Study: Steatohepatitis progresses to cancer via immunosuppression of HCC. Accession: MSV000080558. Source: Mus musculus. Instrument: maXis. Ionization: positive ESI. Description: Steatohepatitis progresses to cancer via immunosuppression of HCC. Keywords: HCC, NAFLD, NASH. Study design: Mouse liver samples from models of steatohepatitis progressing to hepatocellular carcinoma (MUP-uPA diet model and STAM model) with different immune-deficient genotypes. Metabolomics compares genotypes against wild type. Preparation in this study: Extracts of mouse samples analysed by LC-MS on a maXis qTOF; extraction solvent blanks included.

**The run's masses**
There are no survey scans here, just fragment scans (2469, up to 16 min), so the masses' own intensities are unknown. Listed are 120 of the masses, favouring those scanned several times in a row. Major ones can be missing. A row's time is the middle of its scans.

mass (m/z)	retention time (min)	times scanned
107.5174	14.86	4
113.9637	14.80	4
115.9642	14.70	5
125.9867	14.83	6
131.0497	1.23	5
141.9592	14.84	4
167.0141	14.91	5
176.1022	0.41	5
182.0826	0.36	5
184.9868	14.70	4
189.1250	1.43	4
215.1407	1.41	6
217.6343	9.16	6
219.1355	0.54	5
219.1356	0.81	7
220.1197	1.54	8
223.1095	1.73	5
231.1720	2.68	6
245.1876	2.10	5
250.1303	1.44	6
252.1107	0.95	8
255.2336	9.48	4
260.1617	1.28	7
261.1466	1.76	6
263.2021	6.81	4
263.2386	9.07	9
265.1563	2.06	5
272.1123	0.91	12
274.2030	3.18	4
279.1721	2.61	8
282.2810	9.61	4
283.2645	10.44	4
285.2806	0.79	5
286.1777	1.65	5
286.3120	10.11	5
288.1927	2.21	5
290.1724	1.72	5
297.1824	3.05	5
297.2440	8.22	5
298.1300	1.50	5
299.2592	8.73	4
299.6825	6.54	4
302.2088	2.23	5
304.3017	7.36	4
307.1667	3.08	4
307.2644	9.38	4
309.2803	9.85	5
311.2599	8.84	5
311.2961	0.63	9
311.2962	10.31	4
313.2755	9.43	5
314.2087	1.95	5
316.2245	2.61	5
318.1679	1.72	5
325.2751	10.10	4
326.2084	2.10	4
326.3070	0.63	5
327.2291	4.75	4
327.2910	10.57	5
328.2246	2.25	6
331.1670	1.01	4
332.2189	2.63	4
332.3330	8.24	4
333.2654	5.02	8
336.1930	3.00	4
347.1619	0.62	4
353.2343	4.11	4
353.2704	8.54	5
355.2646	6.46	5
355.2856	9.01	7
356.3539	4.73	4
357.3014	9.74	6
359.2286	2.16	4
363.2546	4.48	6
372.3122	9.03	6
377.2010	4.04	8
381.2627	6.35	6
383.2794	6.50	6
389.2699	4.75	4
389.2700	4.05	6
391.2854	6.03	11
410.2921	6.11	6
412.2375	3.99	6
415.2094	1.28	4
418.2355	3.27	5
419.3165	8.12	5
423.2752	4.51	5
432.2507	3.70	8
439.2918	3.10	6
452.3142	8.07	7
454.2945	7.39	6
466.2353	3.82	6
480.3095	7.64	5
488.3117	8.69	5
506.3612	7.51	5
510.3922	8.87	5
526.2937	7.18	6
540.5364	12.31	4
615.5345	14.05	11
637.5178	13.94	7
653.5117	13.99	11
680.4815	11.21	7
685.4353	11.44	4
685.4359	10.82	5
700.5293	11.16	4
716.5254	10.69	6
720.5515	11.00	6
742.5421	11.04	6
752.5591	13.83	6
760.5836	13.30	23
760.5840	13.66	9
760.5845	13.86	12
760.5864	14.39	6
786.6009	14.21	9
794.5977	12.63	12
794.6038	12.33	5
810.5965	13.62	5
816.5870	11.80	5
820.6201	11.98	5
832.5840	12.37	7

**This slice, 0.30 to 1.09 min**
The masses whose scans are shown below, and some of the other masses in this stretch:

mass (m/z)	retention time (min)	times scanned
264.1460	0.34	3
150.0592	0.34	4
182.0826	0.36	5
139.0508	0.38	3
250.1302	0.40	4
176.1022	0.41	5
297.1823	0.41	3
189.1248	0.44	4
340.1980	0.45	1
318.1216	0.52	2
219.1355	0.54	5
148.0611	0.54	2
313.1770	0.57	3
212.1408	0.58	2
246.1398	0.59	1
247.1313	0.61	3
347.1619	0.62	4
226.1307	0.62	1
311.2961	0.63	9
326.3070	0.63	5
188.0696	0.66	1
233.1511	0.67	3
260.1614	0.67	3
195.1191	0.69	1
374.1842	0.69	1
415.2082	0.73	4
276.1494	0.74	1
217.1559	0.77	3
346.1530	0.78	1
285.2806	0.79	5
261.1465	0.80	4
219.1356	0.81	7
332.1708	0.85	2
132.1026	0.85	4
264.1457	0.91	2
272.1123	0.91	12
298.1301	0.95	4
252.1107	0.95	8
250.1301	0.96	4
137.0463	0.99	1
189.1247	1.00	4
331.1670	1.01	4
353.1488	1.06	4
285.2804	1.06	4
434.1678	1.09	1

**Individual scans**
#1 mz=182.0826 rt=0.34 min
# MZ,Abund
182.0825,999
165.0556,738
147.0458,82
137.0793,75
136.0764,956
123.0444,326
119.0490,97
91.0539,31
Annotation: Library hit: Tyrosine; C9H11NO3; [M+H]+; NC(Cc1ccc(O)cc1)C(=O)O. (Carboxylic acids and derivatives).
Peaks:
- 91.0539: C7H7+ (loss of C2H5NO3)
- 119.0490: C8H7O+ (loss of CH5NO2)
- 123.0444: C7H7O2+ (loss of C2H5NO)
- 136.0764: C8H10NO+ (loss of CH2O2)
- 147.0458: C9H7O2+ (loss of H2O + NH3)
- 165.0556: C9H9O3+ (loss of NH3)
- 182.0825: C9H12NO3+ (precursor)

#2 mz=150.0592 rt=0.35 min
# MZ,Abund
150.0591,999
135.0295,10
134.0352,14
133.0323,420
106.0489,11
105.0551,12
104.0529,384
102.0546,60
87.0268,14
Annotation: [M+H]+ of C5H11NO2S: Methionine, CSCCC(N)C(=O)O. (p = 0.91). Likely class: Carboxylic acids and derivatives.
Chance of each structure for C5H11NO2S [M+H]+:
- Methionine, CSCCC(N)C(=O)O 91%
- none of these 9%
Peaks:
- 102.0546: C4H8NO2+ (loss of CH4S)
- 104.0529: C4H10NS+ (loss of CH2O2)
- 133.0323: C5H9O2S+ (loss of NH3)
- 150.0591: C5H12NO2S+ (precursor)

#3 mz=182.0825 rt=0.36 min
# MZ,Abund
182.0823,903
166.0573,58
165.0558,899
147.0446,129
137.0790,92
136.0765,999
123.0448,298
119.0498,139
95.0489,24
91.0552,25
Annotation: [M+H]+ of Tyrosine (C9H11NO3); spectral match. NC(Cc1ccc(O)cc1)C(=O)O. Belongs to Organic acids and derivatives / Carboxylic acids and derivatives.
Peaks:
- 119.0498: C8H7O+ (loss of CH5NO2)
- 123.0448: C7H7O2+ (loss of C2H5NO)
- 136.0765: C8H10NO+ (loss of CH2O2)
- 147.0446: C9H7O2+ (loss of H2O + NH3)
- 165.0558: C9H9O3+ (loss of NH3)
- 182.0823: C9H12NO3+ (precursor)

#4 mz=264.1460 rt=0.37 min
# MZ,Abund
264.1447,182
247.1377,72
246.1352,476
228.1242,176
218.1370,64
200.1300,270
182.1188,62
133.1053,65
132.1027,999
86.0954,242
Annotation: C11H22NO6+; most likely C11H21NO6 as [M+H]+. No structure assigned. (p = 0.98). Likely class: Carboxylic acids and derivatives.
Chance of each structure for C11H21NO6 [M+H]+:
- CC(C)CC(NCC(=O)C(O)C(O)CO)C(=O)O 8%
- CC(C)CC(NC1OC(CO)C(O)C1O)C(=O)O (in silico) 3%
- CC(C)CC(NC(=O)CC(O)C(O)CO)C(=O)O (in silico) 3%
- none of these 86%
Peaks:
- 86.0954: C5H12N+ (loss of C6H10O6)
- 132.1027: C6H14NO2+ (loss of C5H8O4)
- 182.1188: C10H16NO2+
- 200.1300: C10H18NO3+ (loss of CH2O2 + H2O)
- 218.1370: C10H20NO4+ (loss of CH2O2)
- 228.1242: C11H18NO4+ (loss of 2 H2O)
- 246.1352: C11H20NO5+ (loss of H2O)
- 264.1447: C11H22NO6+ (precursor)

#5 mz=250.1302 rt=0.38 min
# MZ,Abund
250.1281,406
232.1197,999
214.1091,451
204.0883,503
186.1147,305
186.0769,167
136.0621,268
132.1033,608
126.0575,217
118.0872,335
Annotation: C10H20NO6+; most likely C10H19NO6 as [M+H]+. No structure assigned. (p = 0.92).
Chance of each structure for C10H19NO6 [M+H]+:
- CC(C)C(NCC(=O)C(O)C(O)CO)C(=O)O 23%
- O=C(O)C1CCCN1CC(O)C(O)C(O)CO 9%
- Conagenin, CC(O)C(C)C(O)C(=O)NC(C)(CO)C(=O)O 4%
- none of these 64%
Peaks:
- 118.0872: C5H12NO2+ (loss of C5H8O4)
- 132.1033: C6H14NO2+ (loss of C4H6O4)
- 136.0621: C4H10NO4+ (loss of C6H10O2)
- 186.0769: C8H12NO4+
- 186.1147: C9H16NO3+ (loss of CH2O2 + H2O)
- 204.0883: C8H14NO5+ (loss of C2H6O)
- 214.1091: C10H16NO4+ (loss of 2 H2O)
- 232.1197: C10H18NO5+ (loss of H2O)
- 250.1281: C10H20NO6+ (precursor)

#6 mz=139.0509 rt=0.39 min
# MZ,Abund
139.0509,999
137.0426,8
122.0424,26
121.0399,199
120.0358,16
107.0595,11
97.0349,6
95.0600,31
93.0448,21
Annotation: C6H7N2O2+; most likely C6H6N2O2 as [M+H]+. No structure assigned. (p = 0.98).
Chance of each structure for C6H6N2O2 [M+H]+:
- Urocanic acid, O=C(O)C=Cc1cnc[nH]1 48%
- 2-aminonicotinic acid, Nc1ncccc1C(=O)O 5%
- 4-aminonicotinic acid, Nc1ccncc1C(=O)O 3%
- none of these 44%
Peaks:
- 93.0448: C5H5N2+ (loss of CH2O2)
- 95.0600: C5H7N2+ (loss of CO2)
- 121.0399: C6H5N2O+ (loss of H2O)
- 139.0509: C6H7N2O2+ (precursor)

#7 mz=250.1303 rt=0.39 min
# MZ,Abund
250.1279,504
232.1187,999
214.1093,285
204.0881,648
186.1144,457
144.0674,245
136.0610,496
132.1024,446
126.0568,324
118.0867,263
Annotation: C10H20NO6+; most likely C10H19NO6 as [M+H]+. No structure assigned. (p = 0.92).
Chance of each structure for C10H19NO6 [M+H]+:
- CC(C)C(NCC(=O)C(O)C(O)CO)C(=O)O 23%
- O=C(O)C1CCCN1CC(O)C(O)C(O)CO 9%
- Conagenin, CC(O)C(C)C(O)C(=O)NC(C)(CO)C(=O)O 4%
- none of these 64%
Peaks:
- 118.0867: C5H12NO2+ (loss of C5H8O4)
- 126.0568: C6H8NO2+
- 132.1024: C6H14NO2+ (loss of C4H6O4)
- 136.0610: C4H10NO4+ (loss of C6H10O2)
- 144.0674: C6H10NO3+ (loss of C4H10O3)
- 186.1144: C9H16NO3+ (loss of CH2O2 + H2O)
- 204.0881: C8H14NO5+ (loss of C2H6O)
- 214.1093: C10H16NO4+ (loss of 2 H2O)
- 232.1187: C10H18NO5+ (loss of H2O)
- 250.1279: C10H20NO6+ (precursor)

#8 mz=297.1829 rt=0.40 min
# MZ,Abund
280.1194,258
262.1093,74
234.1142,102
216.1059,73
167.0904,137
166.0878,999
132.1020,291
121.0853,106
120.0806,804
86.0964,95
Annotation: Ion formula C15H25N2O4+; adduct and structure open. (p = 0.99). Likely class: Carboxylic acids and derivatives.
Peaks:
- 86.0964: C5H12N+
- 120.0806: C8H10N+ (loss of C7H15NO4)
- 132.1020: C6H14NO2+ (loss of C9H11NO2)
- 166.0878: C9H12NO2+ (loss of C6H13NO2)
- 234.1142: C13H16NO3+

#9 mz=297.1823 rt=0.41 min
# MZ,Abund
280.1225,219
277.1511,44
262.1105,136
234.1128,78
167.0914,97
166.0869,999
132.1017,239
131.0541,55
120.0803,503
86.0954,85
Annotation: Ion formula C15H25N2O4+; adduct and structure open. (p = 0.99). Likely class: Carboxylic acids and derivatives.
Peaks:
- 86.0954: C5H12N+
- 120.0803: C8H10N+ (loss of C7H15NO4)
- 132.1017: C6H14NO2+ (loss of C9H11NO2)
- 166.0869: C9H12NO2+ (loss of C6H13NO2)
- 234.1128: C13H16NO3+

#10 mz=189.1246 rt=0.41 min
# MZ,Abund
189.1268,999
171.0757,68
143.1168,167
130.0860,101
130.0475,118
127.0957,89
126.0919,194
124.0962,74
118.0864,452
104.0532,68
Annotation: Tentative formulas, best first: C8H17N2O3+ 0.75. The first would be C8H16N2O3 as [M+H]+. Under C8H17N2O3+: assigned ions: 143.1168 C7H15N2O+, 130.0860 C6H12NO2+, 126.0919 C7H12NO+, 118.0864 C5H12NO2+. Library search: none.

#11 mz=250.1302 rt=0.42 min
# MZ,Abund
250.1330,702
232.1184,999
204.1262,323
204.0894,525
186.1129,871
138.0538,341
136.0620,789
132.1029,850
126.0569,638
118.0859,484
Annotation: Mass differences fit H2O to 232.1184, CH2O2 to 204.1262, C2H6O to 204.0894, CH2O2 + H2O to 186.1129. Low-mass fragments fit 118.0859 C5H12NO2+. Tentative formulas, best first: C10H20NO6+ 0.44. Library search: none.

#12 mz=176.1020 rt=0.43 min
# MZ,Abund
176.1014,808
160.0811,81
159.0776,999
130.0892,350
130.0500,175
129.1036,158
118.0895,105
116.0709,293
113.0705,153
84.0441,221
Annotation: C6H14N3O3+; most likely C6H13N3O3 as [M+H]+. No structure assigned. A better scan would help confirm this. (p = 0.80).
Chance of each structure for C6H13N3O3 [M+H]+:
- Citrulline, NC(=O)NCCCC(N)C(=O)O 29%
- ethyl 3-(hydrazinecarbonylamino)propanoate, CCOC(=O)CCNC(=O)NN 6%
- none of these 65%
Peaks:
- 84.0441: C4H6NO+ (loss of C2H8N2O2)
- 113.0705: C5H9N2O+ (loss of CH5NO2)
- 116.0709: C5H10NO2+ (loss of CH4N2O)
- 130.0500: C5H8NO3+ (loss of CH6N2)
- 159.0776: C6H11N2O3+ (loss of NH3)
- 176.1014: C6H14N3O3+ (precursor)

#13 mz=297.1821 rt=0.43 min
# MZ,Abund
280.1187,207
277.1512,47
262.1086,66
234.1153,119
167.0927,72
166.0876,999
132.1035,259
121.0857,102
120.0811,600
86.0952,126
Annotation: Ion formula C15H25N2O4+; adduct and structure open. (p = 0.99). Likely class: Carboxylic acids and derivatives.
Peaks:
- 86.0952: C5H12N+
- 120.0811: C8H10N+ (loss of C7H15NO4)
- 132.1035: C6H14NO2+ (loss of C9H11NO2)
- 166.0876: C9H12NO2+ (loss of C6H13NO2)
- 234.1153: C13H16NO3+

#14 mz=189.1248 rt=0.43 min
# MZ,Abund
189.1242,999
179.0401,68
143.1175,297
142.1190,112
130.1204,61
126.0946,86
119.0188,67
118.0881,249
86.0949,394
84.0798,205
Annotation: C8H17N2O3+; most likely C8H16N2O3 as [M+H]+. No structure assigned.

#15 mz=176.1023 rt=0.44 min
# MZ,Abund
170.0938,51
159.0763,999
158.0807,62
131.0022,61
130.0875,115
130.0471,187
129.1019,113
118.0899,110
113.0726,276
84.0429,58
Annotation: Mass differences fit NH3 to 159.0763. Tentative formulas, best first: C6H14N3O3+ 0.80. The first would be C6H13N3O3 as [M+H]+. Under C6H14N3O3+: fragment formulas: 159.0763 C6H11N2O3+, 113.0726 C5H9N2O+. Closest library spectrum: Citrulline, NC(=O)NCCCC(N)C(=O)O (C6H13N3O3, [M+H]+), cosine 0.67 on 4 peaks; too weak to name it.

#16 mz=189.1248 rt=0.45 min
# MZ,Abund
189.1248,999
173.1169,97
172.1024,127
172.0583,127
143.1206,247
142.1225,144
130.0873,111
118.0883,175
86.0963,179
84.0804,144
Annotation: C8H17N2O3+; most likely C8H16N2O3 as [M+H]+. No structure assigned.

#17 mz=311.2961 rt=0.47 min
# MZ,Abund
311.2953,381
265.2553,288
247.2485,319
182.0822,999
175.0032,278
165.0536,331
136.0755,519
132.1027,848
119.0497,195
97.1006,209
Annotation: Mass differences fit C2H6O to 265.2553. Low-mass fragments fit 97.1006 C7H13+. No formula scored well. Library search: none.

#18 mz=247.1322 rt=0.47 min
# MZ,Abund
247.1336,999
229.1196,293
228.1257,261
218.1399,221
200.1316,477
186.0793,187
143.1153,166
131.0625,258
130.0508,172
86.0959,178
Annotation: Low-mass fragments fit 86.0959 C5H12N+. No formula scored well. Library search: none.

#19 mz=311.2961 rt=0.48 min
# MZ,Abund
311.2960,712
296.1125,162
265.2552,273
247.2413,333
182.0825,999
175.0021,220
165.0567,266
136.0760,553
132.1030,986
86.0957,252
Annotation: Mass differences fit C2H6O to 265.2552. Low-mass fragments fit 86.0957 C5H12N+. No formula scored well. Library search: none.

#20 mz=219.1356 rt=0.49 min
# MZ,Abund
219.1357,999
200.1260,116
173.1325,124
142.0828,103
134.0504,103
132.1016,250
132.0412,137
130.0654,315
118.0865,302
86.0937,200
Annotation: Ion formula C9H19N2O4+; adduct and structure open. A better scan would help confirm this.

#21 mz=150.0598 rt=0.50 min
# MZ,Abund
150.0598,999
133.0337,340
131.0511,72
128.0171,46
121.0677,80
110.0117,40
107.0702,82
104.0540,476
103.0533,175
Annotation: Ion formula C5H12NO2S+; adduct and structure open. A better scan would help confirm this.

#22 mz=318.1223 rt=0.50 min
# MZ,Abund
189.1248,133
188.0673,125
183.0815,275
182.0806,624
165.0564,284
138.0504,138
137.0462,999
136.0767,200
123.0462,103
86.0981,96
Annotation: Low-mass fragments fit 86.0981 C5H12N+. No formula scored well. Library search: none.

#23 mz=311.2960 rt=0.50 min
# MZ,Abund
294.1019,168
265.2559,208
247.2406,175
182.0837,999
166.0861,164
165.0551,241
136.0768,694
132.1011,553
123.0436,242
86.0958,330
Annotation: Mass differences fit C2H6O to 265.2559. Low-mass fragments fit 86.0958 C5H12N+. No formula scored well. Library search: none.

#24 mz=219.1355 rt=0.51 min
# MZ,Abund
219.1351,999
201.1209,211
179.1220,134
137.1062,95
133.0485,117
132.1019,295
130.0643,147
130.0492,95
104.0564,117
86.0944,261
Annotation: Ion formula C9H19N2O4+; adduct and structure open. A better scan would help confirm this.

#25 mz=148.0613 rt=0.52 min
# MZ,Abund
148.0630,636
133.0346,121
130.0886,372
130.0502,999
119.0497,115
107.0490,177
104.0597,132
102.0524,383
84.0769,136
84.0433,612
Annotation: Mass differences fit H2O to 130.0502. No formula scored well. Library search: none.

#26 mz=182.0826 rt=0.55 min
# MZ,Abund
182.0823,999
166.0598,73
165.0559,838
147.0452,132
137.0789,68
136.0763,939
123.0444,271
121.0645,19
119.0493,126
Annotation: [M+H]+ of Tyrosine (C9H11NO3); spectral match. NC(Cc1ccc(O)cc1)C(=O)O. Compound class: Carboxylic acids and derivatives.
Peaks:
- 119.0493: C8H7O+ (loss of CH5NO2)
- 123.0444: C7H7O2+ (loss of C2H5NO)
- 136.0763: C8H10NO+ (loss of CH2O2)
- 147.0452: C9H7O2+ (loss of H2O + NH3)
- 165.0559: C9H9O3+ (loss of NH3)
- 182.0823: C9H12NO3+ (precursor)

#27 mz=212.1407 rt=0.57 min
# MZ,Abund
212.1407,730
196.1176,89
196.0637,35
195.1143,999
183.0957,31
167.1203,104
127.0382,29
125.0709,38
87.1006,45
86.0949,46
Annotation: Ion formula C10H18N3O2+; adduct and structure open. (p = 0.99).
Chance of each structure for C10H17N3O2 [M+H]+:
- NCCCC1NC(=O)C2CCCN2C1=O 28%
- none of these 72%
Peaks:
- 195.1143: C10H15N2O2+ (loss of NH3)
- 212.1407: C10H18N3O2+ (precursor)

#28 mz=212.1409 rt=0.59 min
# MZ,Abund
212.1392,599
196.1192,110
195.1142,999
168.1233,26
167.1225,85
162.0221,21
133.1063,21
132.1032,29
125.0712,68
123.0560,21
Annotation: Ion formula C10H18N3O2+; adduct and structure open. (p = 0.99).
Chance of each structure:
- O=C1C2CCCN2C(=O)C2CCCN12 as [M+NH4]+ 17%
- NCCCC1NC(=O)C2CCCN2C1=O as [M+H]+ 4%
- none of these 79%
Peaks:
- 125.0712: C6H9N2O+ (loss of C4H9NO)
- 195.1142: C10H15N2O2+ (loss of NH3)
- 212.1392: C10H18N3O2+ (precursor)

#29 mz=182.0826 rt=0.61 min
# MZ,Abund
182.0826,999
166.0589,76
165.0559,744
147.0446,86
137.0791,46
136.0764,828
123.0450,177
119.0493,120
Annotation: [M+H]+ of Tyrosine (C9H11NO3); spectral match. NC(Cc1ccc(O)cc1)C(=O)O. Belongs to Organic acids and derivatives > Carboxylic acids and derivatives.
Peaks:
- 119.0493: C8H7O+ (loss of CH5NO2)
- 123.0450: C7H7O2+ (loss of C2H5NO)
- 136.0764: C8H10NO+ (loss of CH2O2)
- 147.0446: C9H7O2+ (loss of H2O + NH3)
- 165.0559: C9H9O3+ (loss of NH3)
- 182.0826: C9H12NO3+ (precursor)

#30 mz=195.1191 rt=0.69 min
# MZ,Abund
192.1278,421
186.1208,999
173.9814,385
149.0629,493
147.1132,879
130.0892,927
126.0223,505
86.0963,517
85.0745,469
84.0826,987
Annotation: No formula scored well. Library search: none.

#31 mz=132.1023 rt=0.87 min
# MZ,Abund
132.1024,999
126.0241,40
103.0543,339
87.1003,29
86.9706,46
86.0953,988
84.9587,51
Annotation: C6H14NO2+; most likely C6H13NO2 as [M+H]+. No structure assigned. (p = 0.99). Likely class: Carboxylic acids and derivatives.
Chance of each structure for C6H13NO2 [M+H]+:
- Leucine, CC(C)CC(N)C(=O)O 29%
- none of these 71%
Peaks:
- 86.0953: C5H12N+ (loss of CH2O2)
- 132.1024: C6H14NO2+ (precursor)

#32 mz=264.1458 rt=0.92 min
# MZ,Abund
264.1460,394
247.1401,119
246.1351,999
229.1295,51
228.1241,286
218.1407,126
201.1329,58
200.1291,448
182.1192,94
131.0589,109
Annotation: Level 3: related to the [M+H]+ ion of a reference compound, CC(C)CC(NC(C=O)C(O)C(O)C(O)CO)C(=O)O, with -CH2O (-30.0106 Da). Ion C11H22NO6+, neutral C11H21NO6. The link is tentative.
Peaks:
- 182.1192: C10H16NO2+
- 200.1291: C10H18NO3+ (loss of CH2O2 + H2O)
- 218.1407: C10H20NO4+ (loss of CH2O2)
- 228.1241: C11H18NO4+ (loss of 2 H2O)
- 246.1351: C11H20NO5+ (loss of H2O)
- 264.1460: C11H22NO6+ (precursor)

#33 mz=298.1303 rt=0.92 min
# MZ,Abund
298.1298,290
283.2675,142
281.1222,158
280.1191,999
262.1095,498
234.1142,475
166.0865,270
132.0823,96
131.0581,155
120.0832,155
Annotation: C14H20NO6+; most likely C14H19NO6 as [M+H]+. No structure assigned. (p = 0.93). Likely class: Carboxylic acids and derivatives.
Chance of each structure for C14H19NO6 [M+H]+:
- O=C(O)C(Cc1ccccc1)NCC1(O)OCC(O)C1O 24%
- O=C(O)C(Cc1ccccc1)NCC(=O)C(O)C(O)CO 19%
- none of these 57%
Peaks:
- 132.0823: C9H10N+ (loss of C5H10O6)
- 166.0865: C9H12NO2+ (loss of C5H8O4)
- 234.1142: C13H16NO3+ (loss of CH2O2 + H2O)
- 262.1095: C14H16NO4+ (loss of 2 H2O)
- 280.1191: C14H18NO5+ (loss of H2O)
- 298.1298: C14H20NO6+ (precursor)

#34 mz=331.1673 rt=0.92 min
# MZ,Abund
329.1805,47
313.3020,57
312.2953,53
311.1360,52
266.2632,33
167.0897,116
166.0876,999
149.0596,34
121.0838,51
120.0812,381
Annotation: Ion formula C18H23N2O4+; adduct and structure open. (p = 1.00). Likely class: Carboxylic acids and derivatives.
Peaks:
- 120.0812: C8H10N+
- 166.0876: C9H12NO2+ (loss of C9H11NO2)

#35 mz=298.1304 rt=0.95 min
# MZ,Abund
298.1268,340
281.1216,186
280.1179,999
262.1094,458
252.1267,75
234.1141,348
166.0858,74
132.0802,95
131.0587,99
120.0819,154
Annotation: C14H20NO6+; most likely C14H19NO6 as [M+H]+. No structure assigned. (p = 0.93). Likely class: Carboxylic acids and derivatives.
Chance of each structure for C14H19NO6 [M+H]+:
- O=C(O)C(Cc1ccccc1)NCC1(O)OCC(O)C1O 24%
- O=C(O)C(Cc1ccccc1)NCC(=O)C(O)C(O)CO 19%
- none of these 57%
Peaks:
- 120.0819: C8H10N+ (loss of C6H10O6)
- 132.0802: C9H10N+ (loss of C5H10O6)
- 166.0858: C9H12NO2+ (loss of C5H8O4)
- 234.1141: C13H16NO3+ (loss of CH2O2 + H2O)
- 262.1094: C14H16NO4+ (loss of 2 H2O)
- 280.1179: C14H18NO5+ (loss of H2O)
- 298.1268: C14H20NO6+ (precursor)

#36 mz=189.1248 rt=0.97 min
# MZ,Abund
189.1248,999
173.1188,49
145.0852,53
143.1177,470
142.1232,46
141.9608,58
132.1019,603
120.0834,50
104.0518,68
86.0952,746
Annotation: C8H17N2O3+; most likely C8H16N2O3 as [M+H]+. No structure assigned. (p = 0.95). Likely class: Carboxylic acids and derivatives.
Peaks:
- 86.0952: C5H12N+ (loss of C3H5NO3)
- 132.1019: C6H14NO2+ (loss of C2H3NO)
- 143.1177: C7H15N2O+ (loss of CH2O2)
- 145.0852: C7H13O3+ (loss of CH4N2)
- 189.1248: C8H17N2O3+ (precursor)

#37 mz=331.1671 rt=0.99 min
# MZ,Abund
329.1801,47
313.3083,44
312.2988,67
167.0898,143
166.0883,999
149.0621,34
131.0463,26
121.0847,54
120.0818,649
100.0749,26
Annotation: Ion formula C18H23N2O4+; adduct and structure open. (p = 1.00). Likely class: Carboxylic acids and derivatives.
Peaks:
- 120.0818: C8H10N+
- 166.0883: C9H12NO2+ (loss of C9H11NO2)

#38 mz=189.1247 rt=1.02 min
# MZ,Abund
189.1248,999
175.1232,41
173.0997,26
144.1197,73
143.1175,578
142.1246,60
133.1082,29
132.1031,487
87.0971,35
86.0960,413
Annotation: Gly-Leu, C8H16N2O3, [M+H]+, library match (level 2). SMILES CC(C)CC(NC(=O)CN)C(=O)O No standard was run, so an isomer is possible. Compound class: Organic acids and derivatives > Carboxylic acids and derivatives.
Peaks:
- 86.0960: C5H12N+ (loss of C3H5NO3)
- 132.1031: C6H14NO2+ (loss of C2H3NO)
- 143.1175: C7H15N2O+ (loss of CH2O2)
- 189.1248: C8H17N2O3+ (precursor)

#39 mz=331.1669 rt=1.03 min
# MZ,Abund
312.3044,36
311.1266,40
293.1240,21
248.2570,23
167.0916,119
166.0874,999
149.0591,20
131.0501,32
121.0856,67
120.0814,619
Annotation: Ion formula C18H23N2O4+; adduct and structure open. (p = 1.00). Likely class: Carboxylic acids and derivatives.
Peaks:
- 120.0814: C8H10N+
- 166.0874: C9H12NO2+ (loss of C9H11NO2)

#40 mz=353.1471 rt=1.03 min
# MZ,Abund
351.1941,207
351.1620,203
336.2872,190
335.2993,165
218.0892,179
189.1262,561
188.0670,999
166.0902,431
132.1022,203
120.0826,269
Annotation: Ion formula C18H22N2NaO4+; adduct and structure open. Another ion of the same compound would help confirm this. (p = 0.94).
Peaks:
- 120.0826: C8H10N+
- 132.1022: C6H14NO2+
- 188.0670: C9H11NNaO2+ (loss of C9H11NO2)

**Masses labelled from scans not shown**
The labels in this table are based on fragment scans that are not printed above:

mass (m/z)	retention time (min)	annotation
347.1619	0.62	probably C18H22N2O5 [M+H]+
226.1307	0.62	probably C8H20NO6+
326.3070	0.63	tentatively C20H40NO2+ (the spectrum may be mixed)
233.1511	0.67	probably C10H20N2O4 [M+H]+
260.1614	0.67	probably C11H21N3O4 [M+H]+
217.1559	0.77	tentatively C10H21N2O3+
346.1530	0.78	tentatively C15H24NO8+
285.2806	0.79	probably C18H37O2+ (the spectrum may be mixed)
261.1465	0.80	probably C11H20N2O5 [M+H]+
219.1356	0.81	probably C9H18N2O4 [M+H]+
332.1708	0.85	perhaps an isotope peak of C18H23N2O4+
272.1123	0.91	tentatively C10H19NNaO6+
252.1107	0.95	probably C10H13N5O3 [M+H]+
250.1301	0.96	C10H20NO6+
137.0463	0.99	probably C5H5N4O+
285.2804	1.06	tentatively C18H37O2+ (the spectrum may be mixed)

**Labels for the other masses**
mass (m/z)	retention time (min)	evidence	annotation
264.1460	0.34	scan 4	probably C11H21NO6 [M+H]+
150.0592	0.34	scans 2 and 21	Methionine, C5H11NO2S [M+H]+
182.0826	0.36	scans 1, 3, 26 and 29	putatively Tyrosine, C9H11NO3 [M+H]+
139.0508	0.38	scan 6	probably C6H6N2O2 [M+H]+
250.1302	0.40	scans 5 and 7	probably C10H19NO6 [M+H]+
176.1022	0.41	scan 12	probably C6H13N3O3 [M+H]+
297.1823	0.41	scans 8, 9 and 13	C15H25N2O4+
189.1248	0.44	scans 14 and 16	probably C8H16N2O3 [M+H]+
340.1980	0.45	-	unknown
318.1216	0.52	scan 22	unknown
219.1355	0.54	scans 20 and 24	probably C9H19N2O4+
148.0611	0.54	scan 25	unknown
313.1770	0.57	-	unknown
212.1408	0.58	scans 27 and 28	C10H18N3O2+
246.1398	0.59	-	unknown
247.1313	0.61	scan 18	unknown
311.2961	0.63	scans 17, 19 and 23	unknown
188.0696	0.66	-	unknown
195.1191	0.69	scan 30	unknown
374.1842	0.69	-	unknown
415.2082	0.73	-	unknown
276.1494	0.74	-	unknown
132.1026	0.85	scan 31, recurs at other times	probably C6H13NO2 [M+H]+ (perhaps background, or a peak's tail)
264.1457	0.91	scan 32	probably C11H21NO6 [M+H]+
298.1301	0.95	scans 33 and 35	probably C14H19NO6 [M+H]+
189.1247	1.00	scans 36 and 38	putatively Gly-Leu or an isomer, C8H16N2O3 [M+H]+
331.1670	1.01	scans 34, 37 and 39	C18H23N2O4+
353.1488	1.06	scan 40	probably C18H22N2NaO4+
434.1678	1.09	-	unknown